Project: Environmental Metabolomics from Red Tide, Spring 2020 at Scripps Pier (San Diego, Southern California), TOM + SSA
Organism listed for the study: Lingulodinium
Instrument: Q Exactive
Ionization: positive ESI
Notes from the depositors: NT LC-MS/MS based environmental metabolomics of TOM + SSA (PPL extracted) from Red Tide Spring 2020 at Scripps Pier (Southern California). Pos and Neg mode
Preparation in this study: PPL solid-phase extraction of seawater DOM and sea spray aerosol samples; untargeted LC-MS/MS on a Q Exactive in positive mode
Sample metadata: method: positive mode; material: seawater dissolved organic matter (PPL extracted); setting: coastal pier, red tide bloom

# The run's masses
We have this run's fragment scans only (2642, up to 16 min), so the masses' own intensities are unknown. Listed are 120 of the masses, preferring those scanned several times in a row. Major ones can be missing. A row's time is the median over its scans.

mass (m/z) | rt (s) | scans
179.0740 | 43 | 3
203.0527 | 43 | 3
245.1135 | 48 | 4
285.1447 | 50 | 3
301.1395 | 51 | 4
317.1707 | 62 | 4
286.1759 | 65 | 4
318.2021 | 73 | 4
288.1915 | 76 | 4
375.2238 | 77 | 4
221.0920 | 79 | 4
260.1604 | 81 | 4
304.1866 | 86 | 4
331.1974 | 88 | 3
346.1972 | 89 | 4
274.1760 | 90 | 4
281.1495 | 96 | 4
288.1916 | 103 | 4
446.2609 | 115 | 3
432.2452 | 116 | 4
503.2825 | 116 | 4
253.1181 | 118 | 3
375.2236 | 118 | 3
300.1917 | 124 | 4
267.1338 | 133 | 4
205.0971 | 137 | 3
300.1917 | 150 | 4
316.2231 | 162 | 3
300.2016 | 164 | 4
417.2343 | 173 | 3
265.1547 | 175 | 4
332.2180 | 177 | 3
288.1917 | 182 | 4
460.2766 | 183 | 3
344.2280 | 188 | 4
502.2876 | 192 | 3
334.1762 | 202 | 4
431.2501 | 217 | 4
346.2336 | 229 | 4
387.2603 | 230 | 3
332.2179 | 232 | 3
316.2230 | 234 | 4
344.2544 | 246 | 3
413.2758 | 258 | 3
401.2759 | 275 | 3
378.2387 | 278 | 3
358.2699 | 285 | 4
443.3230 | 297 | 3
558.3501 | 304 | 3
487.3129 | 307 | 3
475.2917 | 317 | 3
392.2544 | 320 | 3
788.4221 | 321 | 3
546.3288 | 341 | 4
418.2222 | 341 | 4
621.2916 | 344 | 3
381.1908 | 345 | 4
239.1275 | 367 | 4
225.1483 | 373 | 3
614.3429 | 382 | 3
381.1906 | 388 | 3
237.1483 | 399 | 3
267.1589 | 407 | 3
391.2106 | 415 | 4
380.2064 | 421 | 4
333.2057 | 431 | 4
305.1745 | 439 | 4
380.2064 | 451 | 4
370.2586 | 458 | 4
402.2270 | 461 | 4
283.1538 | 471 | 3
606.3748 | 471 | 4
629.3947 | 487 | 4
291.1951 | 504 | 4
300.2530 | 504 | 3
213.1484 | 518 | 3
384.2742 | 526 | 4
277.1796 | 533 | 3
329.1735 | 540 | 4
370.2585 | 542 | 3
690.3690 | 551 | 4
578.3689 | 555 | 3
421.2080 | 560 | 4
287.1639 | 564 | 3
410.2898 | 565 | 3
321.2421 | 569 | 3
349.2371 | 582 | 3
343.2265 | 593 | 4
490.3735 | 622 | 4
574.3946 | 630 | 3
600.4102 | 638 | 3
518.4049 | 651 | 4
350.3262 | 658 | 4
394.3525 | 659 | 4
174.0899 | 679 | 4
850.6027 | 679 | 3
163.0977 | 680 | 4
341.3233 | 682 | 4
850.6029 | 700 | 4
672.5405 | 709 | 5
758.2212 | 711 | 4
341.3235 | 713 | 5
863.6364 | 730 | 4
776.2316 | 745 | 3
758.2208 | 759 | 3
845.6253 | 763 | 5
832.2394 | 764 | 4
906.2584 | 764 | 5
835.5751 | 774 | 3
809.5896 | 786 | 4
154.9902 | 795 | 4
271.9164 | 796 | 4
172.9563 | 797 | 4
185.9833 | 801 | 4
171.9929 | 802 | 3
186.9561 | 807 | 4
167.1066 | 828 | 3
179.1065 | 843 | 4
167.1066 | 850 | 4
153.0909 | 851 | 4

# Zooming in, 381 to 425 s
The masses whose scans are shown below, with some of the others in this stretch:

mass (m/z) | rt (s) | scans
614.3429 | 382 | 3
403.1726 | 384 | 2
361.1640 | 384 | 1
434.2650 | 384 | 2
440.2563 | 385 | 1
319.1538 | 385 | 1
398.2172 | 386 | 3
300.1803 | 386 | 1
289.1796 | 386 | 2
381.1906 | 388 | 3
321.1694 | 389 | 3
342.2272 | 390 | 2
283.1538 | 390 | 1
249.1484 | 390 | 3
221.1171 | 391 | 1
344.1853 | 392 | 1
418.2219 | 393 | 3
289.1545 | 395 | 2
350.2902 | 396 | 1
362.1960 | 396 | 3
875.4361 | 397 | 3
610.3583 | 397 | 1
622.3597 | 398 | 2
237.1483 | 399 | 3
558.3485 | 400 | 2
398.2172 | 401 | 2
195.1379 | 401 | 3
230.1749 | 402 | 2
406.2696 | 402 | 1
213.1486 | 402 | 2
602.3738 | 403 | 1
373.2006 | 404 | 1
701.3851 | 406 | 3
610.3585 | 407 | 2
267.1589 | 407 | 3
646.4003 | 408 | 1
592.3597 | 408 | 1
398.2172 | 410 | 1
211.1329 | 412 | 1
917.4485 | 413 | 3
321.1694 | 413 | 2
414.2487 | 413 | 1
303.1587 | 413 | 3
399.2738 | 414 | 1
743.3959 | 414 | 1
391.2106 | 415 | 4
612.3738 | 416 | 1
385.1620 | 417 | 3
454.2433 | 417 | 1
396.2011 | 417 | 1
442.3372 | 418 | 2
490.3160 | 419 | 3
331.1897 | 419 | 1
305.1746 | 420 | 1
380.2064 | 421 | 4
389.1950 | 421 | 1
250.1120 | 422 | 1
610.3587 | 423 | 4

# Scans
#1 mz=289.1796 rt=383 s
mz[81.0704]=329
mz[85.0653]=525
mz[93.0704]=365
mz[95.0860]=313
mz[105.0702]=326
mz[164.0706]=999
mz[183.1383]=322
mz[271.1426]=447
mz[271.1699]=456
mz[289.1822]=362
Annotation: Precursor loses H2O to 271.1699. Small ions: 105.0702 C8H9+, 95.0860 C7H11+, 93.0704 C7H9+, 85.0653 C5H9O+.

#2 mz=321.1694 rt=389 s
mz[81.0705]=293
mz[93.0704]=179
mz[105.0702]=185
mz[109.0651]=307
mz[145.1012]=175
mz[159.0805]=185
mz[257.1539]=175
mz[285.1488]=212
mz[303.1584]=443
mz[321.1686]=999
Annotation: The ion is C18H25O5+.
Assigned peaks: m/z 81.0705 C6H9+ | m/z 93.0704 C7H9+ | m/z 105.0702 C8H9+ | m/z 109.0651 C7H9O+ | m/z 145.1012 C11H13+ | m/z 159.0805 C11H11O+ | m/z 257.1539 C17H21O2+ | m/z 285.1488 C18H21O3+ | m/z 303.1584 C18H23O4+ | m/z 321.1686 C18H25O5+ (precursor)

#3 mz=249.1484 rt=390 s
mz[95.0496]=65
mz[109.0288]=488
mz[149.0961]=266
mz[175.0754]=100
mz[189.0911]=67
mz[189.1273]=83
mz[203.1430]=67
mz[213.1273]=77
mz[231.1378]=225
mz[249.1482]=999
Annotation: Likely formula C15H20O3 ([M+H]+, ion C15H21O3+).
Assigned peaks: m/z 95.0496 C6H7O+ | m/z 109.0288 C6H5O2+ | m/z 149.0961 C10H13O+ | m/z 175.0754 C11H11O2+ | m/z 189.0911 C12H13O2+ | m/z 189.1273 C13H17O+ | m/z 203.1430 C14H19O+ | m/z 213.1273 C15H17O+ | m/z 231.1378 C15H19O2+ | m/z 249.1482 C15H21O3+ (precursor)

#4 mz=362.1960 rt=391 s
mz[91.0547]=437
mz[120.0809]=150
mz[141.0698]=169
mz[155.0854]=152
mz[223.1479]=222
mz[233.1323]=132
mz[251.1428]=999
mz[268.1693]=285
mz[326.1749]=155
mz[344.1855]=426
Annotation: The ion is C20H28NO5+.
Assigned peaks: m/z 91.0547 C7H7+ | m/z 141.0698 C11H9+ | m/z 155.0854 C12H11+ | m/z 223.1479 C17H19+ | m/z 233.1323 C18H17+ | m/z 251.1428 C18H19O+ | m/z 268.1693 C18H22NO+ | m/z 326.1749 C20H24NO3+ | m/z 344.1855 C20H26NO4+

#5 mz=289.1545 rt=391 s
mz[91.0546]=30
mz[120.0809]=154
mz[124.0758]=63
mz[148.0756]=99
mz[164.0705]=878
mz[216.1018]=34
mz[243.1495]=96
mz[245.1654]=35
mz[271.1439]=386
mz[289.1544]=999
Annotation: The ion is C16H21N2O3+.
Assigned peaks: m/z 124.0758 C7H10NO+ | m/z 148.0756 C9H10NO+ | m/z 164.0705 C9H10NO2+ | m/z 243.1495 C15H19N2O+ | m/z 245.1654 C15H21N2O+ | m/z 271.1439 C16H19N2O2+ | m/z 289.1544 C16H21N2O3+ (precursor)

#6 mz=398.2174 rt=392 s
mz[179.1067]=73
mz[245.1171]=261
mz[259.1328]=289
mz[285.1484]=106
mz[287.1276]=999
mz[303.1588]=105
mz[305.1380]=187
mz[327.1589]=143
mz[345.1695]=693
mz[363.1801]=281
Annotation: Likely formula C20H28O7 ([M+NH4]+, ion C20H32NO7+).
Assigned peaks: m/z 179.1067 C11H15O2+ | m/z 285.1484 C18H21O3+ | m/z 287.1276 C17H19O4+ | m/z 303.1588 C18H23O4+ | m/z 305.1380 C17H21O5+ | m/z 327.1589 C20H23O4+ | m/z 345.1695 C20H25O5+ | m/z 363.1801 C20H27O6+

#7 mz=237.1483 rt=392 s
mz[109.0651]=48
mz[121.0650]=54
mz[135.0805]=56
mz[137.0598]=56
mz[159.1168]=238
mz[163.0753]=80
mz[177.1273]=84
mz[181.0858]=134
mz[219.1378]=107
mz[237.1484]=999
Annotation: Likely formula C14H20O3 ([M+H]+, ion C14H21O3+).
Assigned peaks: m/z 109.0651 C7H9O+ | m/z 121.0650 C8H9O+ | m/z 135.0805 C9H11O+ | m/z 137.0598 C8H9O2+ | m/z 159.1168 C12H15+ | m/z 163.0753 C10H11O2+ | m/z 177.1273 C12H17O+ | m/z 181.0858 C10H13O3+ | m/z 219.1378 C14H19O2+ | m/z 237.1484 C14H21O3+ (precursor)

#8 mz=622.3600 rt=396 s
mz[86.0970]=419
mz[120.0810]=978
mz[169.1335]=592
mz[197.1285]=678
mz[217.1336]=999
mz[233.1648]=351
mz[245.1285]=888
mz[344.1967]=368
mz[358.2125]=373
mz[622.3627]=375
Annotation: Likely formula C34H47N5O6 ([M+H]+, ion C34H48N5O6+). Likely class: Polypeptides.
Assigned peaks: m/z 86.0970 C5H12N+ | m/z 169.1335 C9H17N2O+ | m/z 197.1285 C10H17N2O2+ | m/z 217.1336 C13H17N2O+ | m/z 233.1648 C14H21N2O+ | m/z 245.1285 C14H17N2O2+ | m/z 344.1967 C19H26N3O3+ | m/z 358.2125 C20H28N3O3+ | m/z 622.3627 C34H48N5O6+ (precursor)

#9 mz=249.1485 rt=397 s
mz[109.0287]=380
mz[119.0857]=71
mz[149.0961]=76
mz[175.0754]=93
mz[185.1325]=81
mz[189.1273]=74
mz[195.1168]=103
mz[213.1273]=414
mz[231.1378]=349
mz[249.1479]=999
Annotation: Likely formula C15H20O3 ([M+H]+, ion C15H21O3+).
Assigned peaks: m/z 109.0287 C6H5O2+ | m/z 119.0857 C9H11+ | m/z 149.0961 C10H13O+ | m/z 175.0754 C11H11O2+ | m/z 185.1325 C14H17+ | m/z 189.1273 C13H17O+ | m/z 195.1168 C15H15+ | m/z 213.1273 C15H17O+ | m/z 231.1378 C15H19O2+ | m/z 249.1479 C15H21O3+ (precursor)

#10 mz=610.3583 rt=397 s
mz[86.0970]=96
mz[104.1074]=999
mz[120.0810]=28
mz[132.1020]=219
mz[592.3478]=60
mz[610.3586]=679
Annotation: Precursor ion composition C32H52NO10+; no structure assigned.
Assigned peaks: m/z 86.0970 C5H12N+ | m/z 104.1074 C5H14NO+ | m/z 132.1020 C6H14NO2+ | m/z 592.3478 C32H50NO9+ | m/z 610.3586 C32H52NO10+ (precursor)

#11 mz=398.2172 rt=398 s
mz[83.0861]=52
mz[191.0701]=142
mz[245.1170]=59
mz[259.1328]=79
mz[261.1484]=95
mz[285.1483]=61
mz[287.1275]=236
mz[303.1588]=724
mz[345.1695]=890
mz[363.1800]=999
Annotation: Likely formula C20H28O7 ([M+NH4]+, ion C20H32NO7+).
Assigned peaks: m/z 83.0861 C6H11+ | m/z 191.0701 C11H11O3+ | m/z 261.1484 C16H21O3+ | m/z 285.1483 C18H21O3+ | m/z 287.1275 C17H19O4+ | m/z 303.1588 C18H23O4+ | m/z 345.1695 C20H25O5+ | m/z 363.1800 C20H27O6+

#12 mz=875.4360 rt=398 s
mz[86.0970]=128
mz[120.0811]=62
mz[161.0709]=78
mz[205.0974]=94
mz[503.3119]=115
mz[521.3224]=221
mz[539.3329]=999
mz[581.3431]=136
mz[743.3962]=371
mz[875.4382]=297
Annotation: Precursor loses C5H8O4 to 743.3962.

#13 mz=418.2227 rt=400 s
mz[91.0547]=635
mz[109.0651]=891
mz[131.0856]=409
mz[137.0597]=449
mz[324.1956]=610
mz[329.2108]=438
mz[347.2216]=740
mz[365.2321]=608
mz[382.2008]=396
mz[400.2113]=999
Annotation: The ion is C23H32NO6+.
Assigned peaks: m/z 91.0547 C7H7+ | m/z 109.0651 C7H9O+ | m/z 131.0856 C10H11+ | m/z 137.0597 C8H9O2+ | m/z 324.1956 C21H26NO2+ | m/z 329.2108 C21H29O3+ | m/z 347.2216 C21H31O4+ | m/z 382.2008 C23H28NO4+ | m/z 400.2113 C23H30NO5+

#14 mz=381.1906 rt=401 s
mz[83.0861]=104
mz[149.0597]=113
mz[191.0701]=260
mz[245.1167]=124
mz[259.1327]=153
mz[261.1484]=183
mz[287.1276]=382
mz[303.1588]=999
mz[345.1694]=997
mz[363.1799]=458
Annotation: Comes out with scan 6, and the two masses fit one molecule, C20H28O7, as [M+NH4]+ there and [M+H]+ here. The ion is then C20H29O7+.
Assigned peaks: m/z 83.0861 C6H11+ | m/z 149.0597 C9H9O2+ | m/z 191.0701 C11H11O3+ | m/z 245.1167 C15H17O3+ | m/z 259.1327 C16H19O3+ | m/z 261.1484 C16H21O3+ | m/z 287.1276 C17H19O4+ | m/z 303.1588 C18H23O4+ | m/z 345.1694 C20H25O5+ | m/z 363.1799 C20H27O6+

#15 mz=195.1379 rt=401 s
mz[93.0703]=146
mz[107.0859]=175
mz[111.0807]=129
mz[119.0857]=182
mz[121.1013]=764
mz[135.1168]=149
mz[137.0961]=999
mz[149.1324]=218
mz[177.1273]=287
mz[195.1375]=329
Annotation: The ion is C12H19O2+.
Assigned peaks: m/z 93.0703 C7H9+ | m/z 107.0859 C8H11+ | m/z 111.0807 C7H11O+ | m/z 119.0857 C9H11+ | m/z 121.1013 C9H13+ | m/z 135.1168 C10H15+ | m/z 137.0961 C9H13O+ | m/z 149.1324 C11H17+ | m/z 177.1273 C12H17O+ | m/z 195.1375 C12H19O2+ (precursor)

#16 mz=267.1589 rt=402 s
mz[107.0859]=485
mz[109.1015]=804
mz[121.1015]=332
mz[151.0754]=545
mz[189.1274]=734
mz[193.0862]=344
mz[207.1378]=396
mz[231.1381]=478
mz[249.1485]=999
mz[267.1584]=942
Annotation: The ion is C15H23O4+.
Assigned peaks: m/z 107.0859 C8H11+ | m/z 109.1015 C8H13+ | m/z 121.1015 C9H13+ | m/z 151.0754 C9H11O2+ | m/z 189.1274 C13H17O+ | m/z 193.0862 C11H13O3+ | m/z 207.1378 C13H19O2+ | m/z 231.1381 C15H19O2+ | m/z 249.1485 C15H21O3+ | m/z 267.1584 C15H23O4+ (precursor)

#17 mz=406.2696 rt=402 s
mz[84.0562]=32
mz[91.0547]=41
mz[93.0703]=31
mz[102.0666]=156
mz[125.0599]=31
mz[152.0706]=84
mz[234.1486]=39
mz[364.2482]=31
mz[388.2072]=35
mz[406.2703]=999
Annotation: Likely formula C22H35N3O4 ([M+H]+, ion C22H36N3O4+). Likely class: Polypeptides. This scan alone may not settle the call.
Assigned peaks: m/z 84.0562 C3H6N3+ | m/z 91.0547 C7H7+ | m/z 93.0703 C7H9+ | m/z 102.0666 C3H8N3O+ | m/z 125.0599 C7H9O2+ | m/z 152.0706 C8H10NO2+ | m/z 234.1486 C14H20NO2+ | m/z 364.2482 C21H34NO4+ | m/z 406.2703 C22H36N3O4+ (precursor)

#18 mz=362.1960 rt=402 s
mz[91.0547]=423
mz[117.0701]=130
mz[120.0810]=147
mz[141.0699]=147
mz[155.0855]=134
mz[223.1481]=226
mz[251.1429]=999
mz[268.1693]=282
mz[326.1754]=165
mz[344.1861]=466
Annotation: The ion is C20H28NO5+.
Assigned peaks: m/z 91.0547 C7H7+ | m/z 117.0701 C9H9+ | m/z 141.0699 C11H9+ | m/z 155.0855 C12H11+ | m/z 223.1481 C17H19+ | m/z 251.1429 C18H19O+ | m/z 268.1693 C18H22NO+ | m/z 326.1754 C20H24NO3+ | m/z 344.1861 C20H26NO4+

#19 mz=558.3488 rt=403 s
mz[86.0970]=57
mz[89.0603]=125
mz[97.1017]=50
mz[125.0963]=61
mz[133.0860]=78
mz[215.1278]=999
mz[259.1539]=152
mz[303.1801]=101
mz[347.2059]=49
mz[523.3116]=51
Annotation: Likely formula C25H48O12 ([M+NH4]+, ion C25H52NO12+).
Possible structures for C25H48O12 [M+NH4]+ (probability): O=C(O)CCCCCCCC(=O)OCCOCCOCCOCCOCCOCCOCCOCCO (in silico): 13% | O=C(CCCCCCCC(=O)OCCOCCOCCOCCO)OCCOCCOCCOCCO (in silico): 9% | something else: 78%
Assigned peaks: m/z 89.0603 C4H9O2+ | m/z 97.1017 C7H13+ | m/z 125.0963 C8H13O+ | m/z 133.0860 C6H13O3+ | m/z 215.1278 C11H19O4+ | m/z 259.1539 C13H23O5+ | m/z 303.1801 C15H27O6+ | m/z 523.3116 C25H47O11+

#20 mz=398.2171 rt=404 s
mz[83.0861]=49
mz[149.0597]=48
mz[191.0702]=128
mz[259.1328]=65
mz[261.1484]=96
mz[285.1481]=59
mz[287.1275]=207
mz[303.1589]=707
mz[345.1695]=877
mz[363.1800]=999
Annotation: Likely formula C20H28O7 ([M+NH4]+, ion C20H32NO7+).
Assigned peaks: m/z 83.0861 C6H11+ | m/z 149.0597 C9H9O2+ | m/z 191.0702 C11H11O3+ | m/z 261.1484 C16H21O3+ | m/z 285.1481 C18H21O3+ | m/z 287.1275 C17H19O4+ | m/z 303.1589 C18H23O4+ | m/z 345.1695 C20H25O5+ | m/z 363.1800 C20H27O6+

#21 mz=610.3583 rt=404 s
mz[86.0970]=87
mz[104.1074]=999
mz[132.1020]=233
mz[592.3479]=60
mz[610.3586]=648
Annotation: Level 4: C32H52NO10+.
Assigned peaks: m/z 86.0970 C5H12N+ | m/z 104.1074 C5H14NO+ | m/z 132.1020 C6H14NO2+ | m/z 592.3479 C32H50NO9+ | m/z 610.3586 C32H52NO10+ (precursor)

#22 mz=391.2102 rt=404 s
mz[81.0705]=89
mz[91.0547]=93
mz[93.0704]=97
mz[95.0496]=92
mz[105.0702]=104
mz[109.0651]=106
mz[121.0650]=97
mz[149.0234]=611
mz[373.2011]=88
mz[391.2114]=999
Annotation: The ion is C22H31O6+. Another ion of the same compound would help confirm this.
Assigned peaks: m/z 81.0705 C6H9+ | m/z 91.0547 C7H7+ | m/z 93.0704 C7H9+ | m/z 95.0496 C6H7O+ | m/z 105.0702 C8H9+ | m/z 109.0651 C7H9O+ | m/z 121.0650 C8H9O+ | m/z 149.0234 C8H5O3+ | m/z 373.2011 C22H29O5+ | m/z 391.2114 C22H31O6+ (precursor)

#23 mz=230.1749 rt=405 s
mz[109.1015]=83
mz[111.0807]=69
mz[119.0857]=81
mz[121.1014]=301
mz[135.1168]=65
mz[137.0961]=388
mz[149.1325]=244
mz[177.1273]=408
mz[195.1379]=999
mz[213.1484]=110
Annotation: Likely formula C12H20O3 ([M+NH4]+, ion C12H24NO3+). Likely class: Lactones.
Assigned peaks: m/z 109.1015 C8H13+ | m/z 111.0807 C7H11O+ | m/z 119.0857 C9H11+ | m/z 121.1014 C9H13+ | m/z 135.1168 C10H15+ | m/z 137.0961 C9H13O+ | m/z 149.1325 C11H17+ | m/z 177.1273 C12H17O+ | m/z 195.1379 C12H19O2+ | m/z 213.1484 C12H21O3+

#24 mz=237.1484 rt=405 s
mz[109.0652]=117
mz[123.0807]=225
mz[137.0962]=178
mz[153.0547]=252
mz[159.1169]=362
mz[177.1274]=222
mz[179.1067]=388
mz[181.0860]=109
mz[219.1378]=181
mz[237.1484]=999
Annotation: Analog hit: Dihydroartemisinin | CC1CCC2C(C)C(O)OC3OC4(C)CCC1C32OO4 | [M+H-2H2O]+ | delta -12.0000 | -C. That gives C14H21O3+. The link is tentative.
Assigned peaks: m/z 109.0652 C7H9O+ | m/z 123.0807 C8H11O+ | m/z 137.0962 C9H13O+ | m/z 159.1169 C12H15+ | m/z 177.1274 C12H17O+ | m/z 179.1067 C11H15O2+ | m/z 219.1378 C14H19O2+ | m/z 237.1484 C14H21O3+ (precursor)

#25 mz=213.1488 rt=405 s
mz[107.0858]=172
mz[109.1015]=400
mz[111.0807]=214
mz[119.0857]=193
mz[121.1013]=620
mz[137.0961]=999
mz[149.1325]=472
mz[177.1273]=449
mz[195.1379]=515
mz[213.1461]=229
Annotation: Comes out with scan 23, and together they fit one molecule, C12H20O3, as [M+NH4]+ there and [M+H]+ here. So this ion is probably C12H21O3+.
Assigned peaks: m/z 107.0858 C8H11+ | m/z 109.1015 C8H13+ | m/z 111.0807 C7H11O+ | m/z 119.0857 C9H11+ | m/z 121.1013 C9H13+ | m/z 137.0961 C9H13O+ | m/z 149.1325 C11H17+ | m/z 177.1273 C12H17O+ | m/z 195.1379 C12H19O2+ | m/z 213.1461 C12H21O3+ (precursor)

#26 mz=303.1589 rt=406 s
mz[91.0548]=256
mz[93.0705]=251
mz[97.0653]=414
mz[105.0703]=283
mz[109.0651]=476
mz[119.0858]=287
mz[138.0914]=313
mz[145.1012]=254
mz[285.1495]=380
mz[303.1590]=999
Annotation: The ion is C18H23O4+.
Assigned peaks: m/z 91.0548 C7H7+ | m/z 93.0705 C7H9+ | m/z 97.0653 C6H9O+ | m/z 105.0703 C8H9+ | m/z 109.0651 C7H9O+ | m/z 119.0858 C9H11+ | m/z 145.1012 C11H13+ | m/z 285.1495 C18H21O3+ | m/z 303.1590 C18H23O4+ (precursor)

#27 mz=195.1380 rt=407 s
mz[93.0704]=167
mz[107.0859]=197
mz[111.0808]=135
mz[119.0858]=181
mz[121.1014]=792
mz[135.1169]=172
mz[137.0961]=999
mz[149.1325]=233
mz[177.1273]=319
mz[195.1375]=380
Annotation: Comes out with scan 23, and the two masses fit one molecule, C12H20O3, as [M+NH4]+ there and [M+H-H2O]+ here. That would make the ion C12H19O2+.
Assigned peaks: m/z 93.0704 C7H9+ | m/z 107.0859 C8H11+ | m/z 111.0808 C7H11O+ | m/z 119.0858 C9H11+ | m/z 121.1014 C9H13+ | m/z 135.1169 C10H15+ | m/z 137.0961 C9H13O+ | m/z 149.1325 C11H17+ | m/z 177.1273 C12H17O+ | m/z 195.1375 C12H19O2+ (precursor)

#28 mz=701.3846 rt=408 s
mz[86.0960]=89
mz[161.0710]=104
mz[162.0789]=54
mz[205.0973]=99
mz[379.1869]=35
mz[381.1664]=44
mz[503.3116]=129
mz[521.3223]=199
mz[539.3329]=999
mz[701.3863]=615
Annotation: Precursor loses C6H10O5 to 539.3329, C6H12O6 to 521.3223. Small ions: 86.0960 C5H12N+. Tentative formulas, best first: C34H57N2O13+, score 0.35.

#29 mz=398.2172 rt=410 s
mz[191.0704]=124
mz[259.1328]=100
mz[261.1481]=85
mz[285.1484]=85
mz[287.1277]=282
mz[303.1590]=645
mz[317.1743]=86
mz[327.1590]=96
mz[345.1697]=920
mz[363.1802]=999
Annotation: Likely formula C20H28O7 ([M+NH4]+, ion C20H32NO7+).
Assigned peaks: m/z 191.0704 C11H11O3+ | m/z 261.1481 C16H21O3+ | m/z 285.1484 C18H21O3+ | m/z 287.1277 C17H19O4+ | m/z 303.1590 C18H23O4+ | m/z 317.1743 C19H25O4+ | m/z 327.1590 C20H23O4+ | m/z 345.1697 C20H25O5+ | m/z 363.1802 C20H27O6+

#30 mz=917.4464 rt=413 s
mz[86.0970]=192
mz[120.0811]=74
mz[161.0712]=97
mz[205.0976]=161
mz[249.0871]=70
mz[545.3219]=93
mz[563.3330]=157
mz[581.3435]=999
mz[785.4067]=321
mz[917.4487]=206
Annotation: Precursor loses C5H8O4 to 785.4067. Small ions: 86.0970 C5H12N+. Possible markers: 86.0970 (leucine or isoleucine immonium).

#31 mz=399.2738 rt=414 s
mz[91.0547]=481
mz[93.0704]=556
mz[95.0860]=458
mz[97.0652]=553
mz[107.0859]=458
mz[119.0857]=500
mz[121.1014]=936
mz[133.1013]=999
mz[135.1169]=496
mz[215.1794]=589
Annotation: Likely formula C22H38O6 ([M+H]+, ion C22H39O6+).
Assigned peaks: m/z 91.0547 C7H7+ | m/z 93.0704 C7H9+ | m/z 95.0860 C7H11+ | m/z 97.0652 C6H9O+ | m/z 107.0859 C8H11+ | m/z 119.0857 C9H11+ | m/z 121.1014 C9H13+ | m/z 133.1013 C10H13+ | m/z 135.1169 C10H15+ | m/z 215.1794 C16H23+

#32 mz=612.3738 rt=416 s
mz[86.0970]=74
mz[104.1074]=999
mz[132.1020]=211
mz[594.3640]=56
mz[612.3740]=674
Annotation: The ion is best explained as C32H54NO10+.
Assigned peaks: m/z 86.0970 C5H12N+ | m/z 104.1074 C5H14NO+ | m/z 132.1020 C6H14NO2+ | m/z 594.3640 C32H52NO9+ | m/z 612.3740 C32H54NO10+ (precursor)

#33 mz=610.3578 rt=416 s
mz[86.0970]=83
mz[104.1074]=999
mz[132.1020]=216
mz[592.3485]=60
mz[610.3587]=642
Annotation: Level 4: C32H52NO10+.
Assigned peaks: m/z 86.0970 C5H12N+ | m/z 104.1074 C5H14NO+ | m/z 132.1020 C6H14NO2+ | m/z 592.3485 C32H50NO9+ | m/z 610.3587 C32H52NO10+ (precursor)

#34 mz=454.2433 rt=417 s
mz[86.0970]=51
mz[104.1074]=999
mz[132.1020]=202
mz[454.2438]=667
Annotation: Small ions: 132.1020 C6H14NO2+, 104.1074 C5H14NO+. Possible markers: 104.1074 (choline). Tentative formulas, best first: C23H36NO8+, score 0.82.

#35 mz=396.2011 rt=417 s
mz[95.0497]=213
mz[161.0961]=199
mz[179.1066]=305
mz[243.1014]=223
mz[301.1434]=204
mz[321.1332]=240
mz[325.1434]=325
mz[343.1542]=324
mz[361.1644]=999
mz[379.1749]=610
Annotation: Likely formula C20H26O7 ([M+NH4]+, ion C20H30NO7+).
Assigned peaks: m/z 95.0497 C6H7O+ | m/z 161.0961 C11H13O+ | m/z 179.1066 C11H15O2+ | m/z 301.1434 C18H21O4+ | m/z 321.1332 C17H21O6+ | m/z 325.1434 C20H21O4+ | m/z 343.1542 C20H23O5+ | m/z 361.1644 C20H25O6+ | m/z 379.1749 C20H27O7+

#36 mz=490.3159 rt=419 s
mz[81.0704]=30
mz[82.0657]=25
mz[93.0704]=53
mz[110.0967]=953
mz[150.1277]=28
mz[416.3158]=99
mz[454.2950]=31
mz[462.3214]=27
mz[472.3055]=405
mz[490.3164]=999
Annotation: The ion is C28H44NO6+.
Assigned peaks: m/z 93.0704 C7H9+ | m/z 110.0967 C7H12N+ | m/z 416.3158 C26H42NO3+ | m/z 472.3055 C28H42NO5+ | m/z 490.3164 C28H44NO6+ (precursor)

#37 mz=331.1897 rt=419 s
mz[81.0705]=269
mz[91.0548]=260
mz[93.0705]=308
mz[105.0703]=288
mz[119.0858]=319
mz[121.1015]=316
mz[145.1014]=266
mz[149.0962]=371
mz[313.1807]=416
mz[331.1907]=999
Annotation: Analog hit: 5-[2-(furan-3-yl)ethyl]-8a-(hydroxymethyl)-5,6-dimethyl-3,4,4a,6,7,8-hexahydronaphthalene-1-carboxylic acid | CC1CCC2(CO)C(C(=O)O)=CCCC2C1(C)CCc1ccoc1 | [M+H]+ | delta -2.0157 | -H2. So [M+H]+ of C20H26O4. The link is tentative.
Assigned peaks: m/z 81.0705 C6H9+ | m/z 91.0548 C7H7+ | m/z 93.0705 C7H9+ | m/z 105.0703 C8H9+ | m/z 119.0858 C9H11+ | m/z 121.1015 C9H13+ | m/z 145.1014 C11H13+ | m/z 149.0962 C10H13O+ | m/z 313.1807 C20H25O3+ | m/z 331.1907 C20H27O4+ (precursor)

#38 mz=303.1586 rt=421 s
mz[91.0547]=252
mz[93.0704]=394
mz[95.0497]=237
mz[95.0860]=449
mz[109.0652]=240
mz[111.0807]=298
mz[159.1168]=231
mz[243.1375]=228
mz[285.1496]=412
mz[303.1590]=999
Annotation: The ion is C18H23O4+.
Assigned peaks: m/z 91.0547 C7H7+ | m/z 93.0704 C7H9+ | m/z 95.0497 C6H7O+ | m/z 95.0860 C7H11+ | m/z 109.0652 C7H9O+ | m/z 111.0807 C7H11O+ | m/z 159.1168 C12H15+ | m/z 243.1375 C16H19O2+ | m/z 285.1496 C18H21O3+ | m/z 303.1590 C18H23O4+ (precursor)

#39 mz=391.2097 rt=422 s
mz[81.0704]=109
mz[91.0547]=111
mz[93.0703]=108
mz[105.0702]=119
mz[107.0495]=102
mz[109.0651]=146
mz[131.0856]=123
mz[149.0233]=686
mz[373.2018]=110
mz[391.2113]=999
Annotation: Tentative composition C22H31O6+. Another ion of the same compound would help confirm this.
Assigned peaks: m/z 81.0704 C6H9+ | m/z 91.0547 C7H7+ | m/z 93.0703 C7H9+ | m/z 105.0702 C8H9+ | m/z 107.0495 C7H7O+ | m/z 109.0651 C7H9O+ | m/z 131.0856 C10H11+ | m/z 149.0233 C8H5O3+ | m/z 373.2018 C22H29O5+ | m/z 391.2113 C22H31O6+ (precursor)

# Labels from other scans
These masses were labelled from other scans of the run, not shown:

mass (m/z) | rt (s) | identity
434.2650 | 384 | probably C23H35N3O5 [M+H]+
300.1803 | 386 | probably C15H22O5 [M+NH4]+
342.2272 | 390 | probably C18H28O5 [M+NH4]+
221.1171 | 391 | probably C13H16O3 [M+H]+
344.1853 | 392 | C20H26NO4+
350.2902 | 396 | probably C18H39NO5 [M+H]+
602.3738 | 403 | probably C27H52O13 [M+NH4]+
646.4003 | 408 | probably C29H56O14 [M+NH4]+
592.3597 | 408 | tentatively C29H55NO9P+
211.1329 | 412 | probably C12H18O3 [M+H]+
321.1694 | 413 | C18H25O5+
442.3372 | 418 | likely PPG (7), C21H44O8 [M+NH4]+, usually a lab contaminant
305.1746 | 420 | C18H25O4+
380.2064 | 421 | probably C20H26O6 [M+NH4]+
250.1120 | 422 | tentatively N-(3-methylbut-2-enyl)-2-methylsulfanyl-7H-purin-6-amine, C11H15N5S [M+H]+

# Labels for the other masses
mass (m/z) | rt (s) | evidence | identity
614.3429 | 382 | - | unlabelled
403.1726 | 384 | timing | probably [M+Na]+ of the molecule that gives 381.1906 (C20H28O7)
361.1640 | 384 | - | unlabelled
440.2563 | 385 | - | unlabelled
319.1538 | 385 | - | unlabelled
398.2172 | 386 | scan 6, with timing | probably [M+NH4]+ of the molecule that gives 381.1906 (C20H28O7)
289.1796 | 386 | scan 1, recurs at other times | unlabelled (perhaps background, or a peak's tail)
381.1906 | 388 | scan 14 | probably C20H28O7 [M+H]+
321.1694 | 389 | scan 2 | C18H25O5+
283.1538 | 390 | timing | probably [M+H]+ of the molecule that gives 300.1803 (C15H22O5)
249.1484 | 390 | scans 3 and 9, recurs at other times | probably C15H20O3 [M+H]+ (perhaps background, or a peak's tail)
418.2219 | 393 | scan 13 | C23H32NO6+
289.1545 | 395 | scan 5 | C16H21N2O3+
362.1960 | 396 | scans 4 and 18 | C20H28NO5+
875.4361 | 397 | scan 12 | unlabelled
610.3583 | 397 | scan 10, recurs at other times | C32H52NO10+ (perhaps background, or a peak's tail)
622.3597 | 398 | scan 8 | probably C34H47N5O6 [M+H]+
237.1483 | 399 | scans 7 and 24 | probably C14H20O3 [M+H]+
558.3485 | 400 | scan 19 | probably C25H48O12 [M+NH4]+
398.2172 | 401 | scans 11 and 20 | probably C20H28O7 [M+NH4]+
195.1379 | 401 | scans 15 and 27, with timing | probably [M+H-H2O]+ of the molecule that gives 213.1486 (C12H20O3)
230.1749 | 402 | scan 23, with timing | probably [M+NH4]+ of the molecule that gives 213.1486 (C12H20O3)
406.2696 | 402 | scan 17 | probably C22H35N3O4 [M+H]+
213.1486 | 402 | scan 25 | probably C12H20O3 [M+H]+
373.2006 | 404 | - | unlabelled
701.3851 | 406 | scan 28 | unlabelled
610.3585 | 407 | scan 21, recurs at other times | C32H52NO10+ (perhaps background, or a peak's tail)
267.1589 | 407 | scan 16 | C15H23O4+
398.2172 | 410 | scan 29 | probably C20H28O7 [M+NH4]+
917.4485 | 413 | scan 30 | unlabelled
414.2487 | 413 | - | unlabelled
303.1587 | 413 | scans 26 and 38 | C18H23O4+
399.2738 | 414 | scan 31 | probably C22H38O6 [M+H]+
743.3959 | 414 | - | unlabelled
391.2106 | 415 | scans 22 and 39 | probably C22H31O6+
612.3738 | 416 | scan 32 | C32H54NO10+
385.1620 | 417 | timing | probably [M+Na]+ of the molecule that gives 380.2064 (C20H26O6)
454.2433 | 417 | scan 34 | unlabelled
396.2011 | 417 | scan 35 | probably C20H26O7 [M+NH4]+
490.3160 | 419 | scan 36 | C28H44NO6+
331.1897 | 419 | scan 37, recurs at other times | probably C20H26O4 [M+H]+ (perhaps background, or a peak's tail)
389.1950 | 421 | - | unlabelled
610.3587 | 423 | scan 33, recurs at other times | C32H52NO10+ (perhaps background, or a peak's tail)

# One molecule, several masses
- At 386 s, 2 masses probably come from one molecule, C15H22O5: 300.1803 [M+NH4]+ and 283.1538 [M+H]+.
- At 388 s, 3 masses probably come from one molecule, C20H28O7: 381.1906 [M+H]+, 403.1726 [M+Na]+ and 398.2172 [M+NH4]+.
- At 402 s, 3 masses probably come from one molecule, C12H20O3: 213.1486 [M+H]+, 230.1749 [M+NH4]+ and 195.1379 [M+H-H2O]+.
- At 421 s, 2 masses probably come from one molecule, C20H26O6: 380.2064 [M+NH4]+ and 385.1620 [M+Na]+.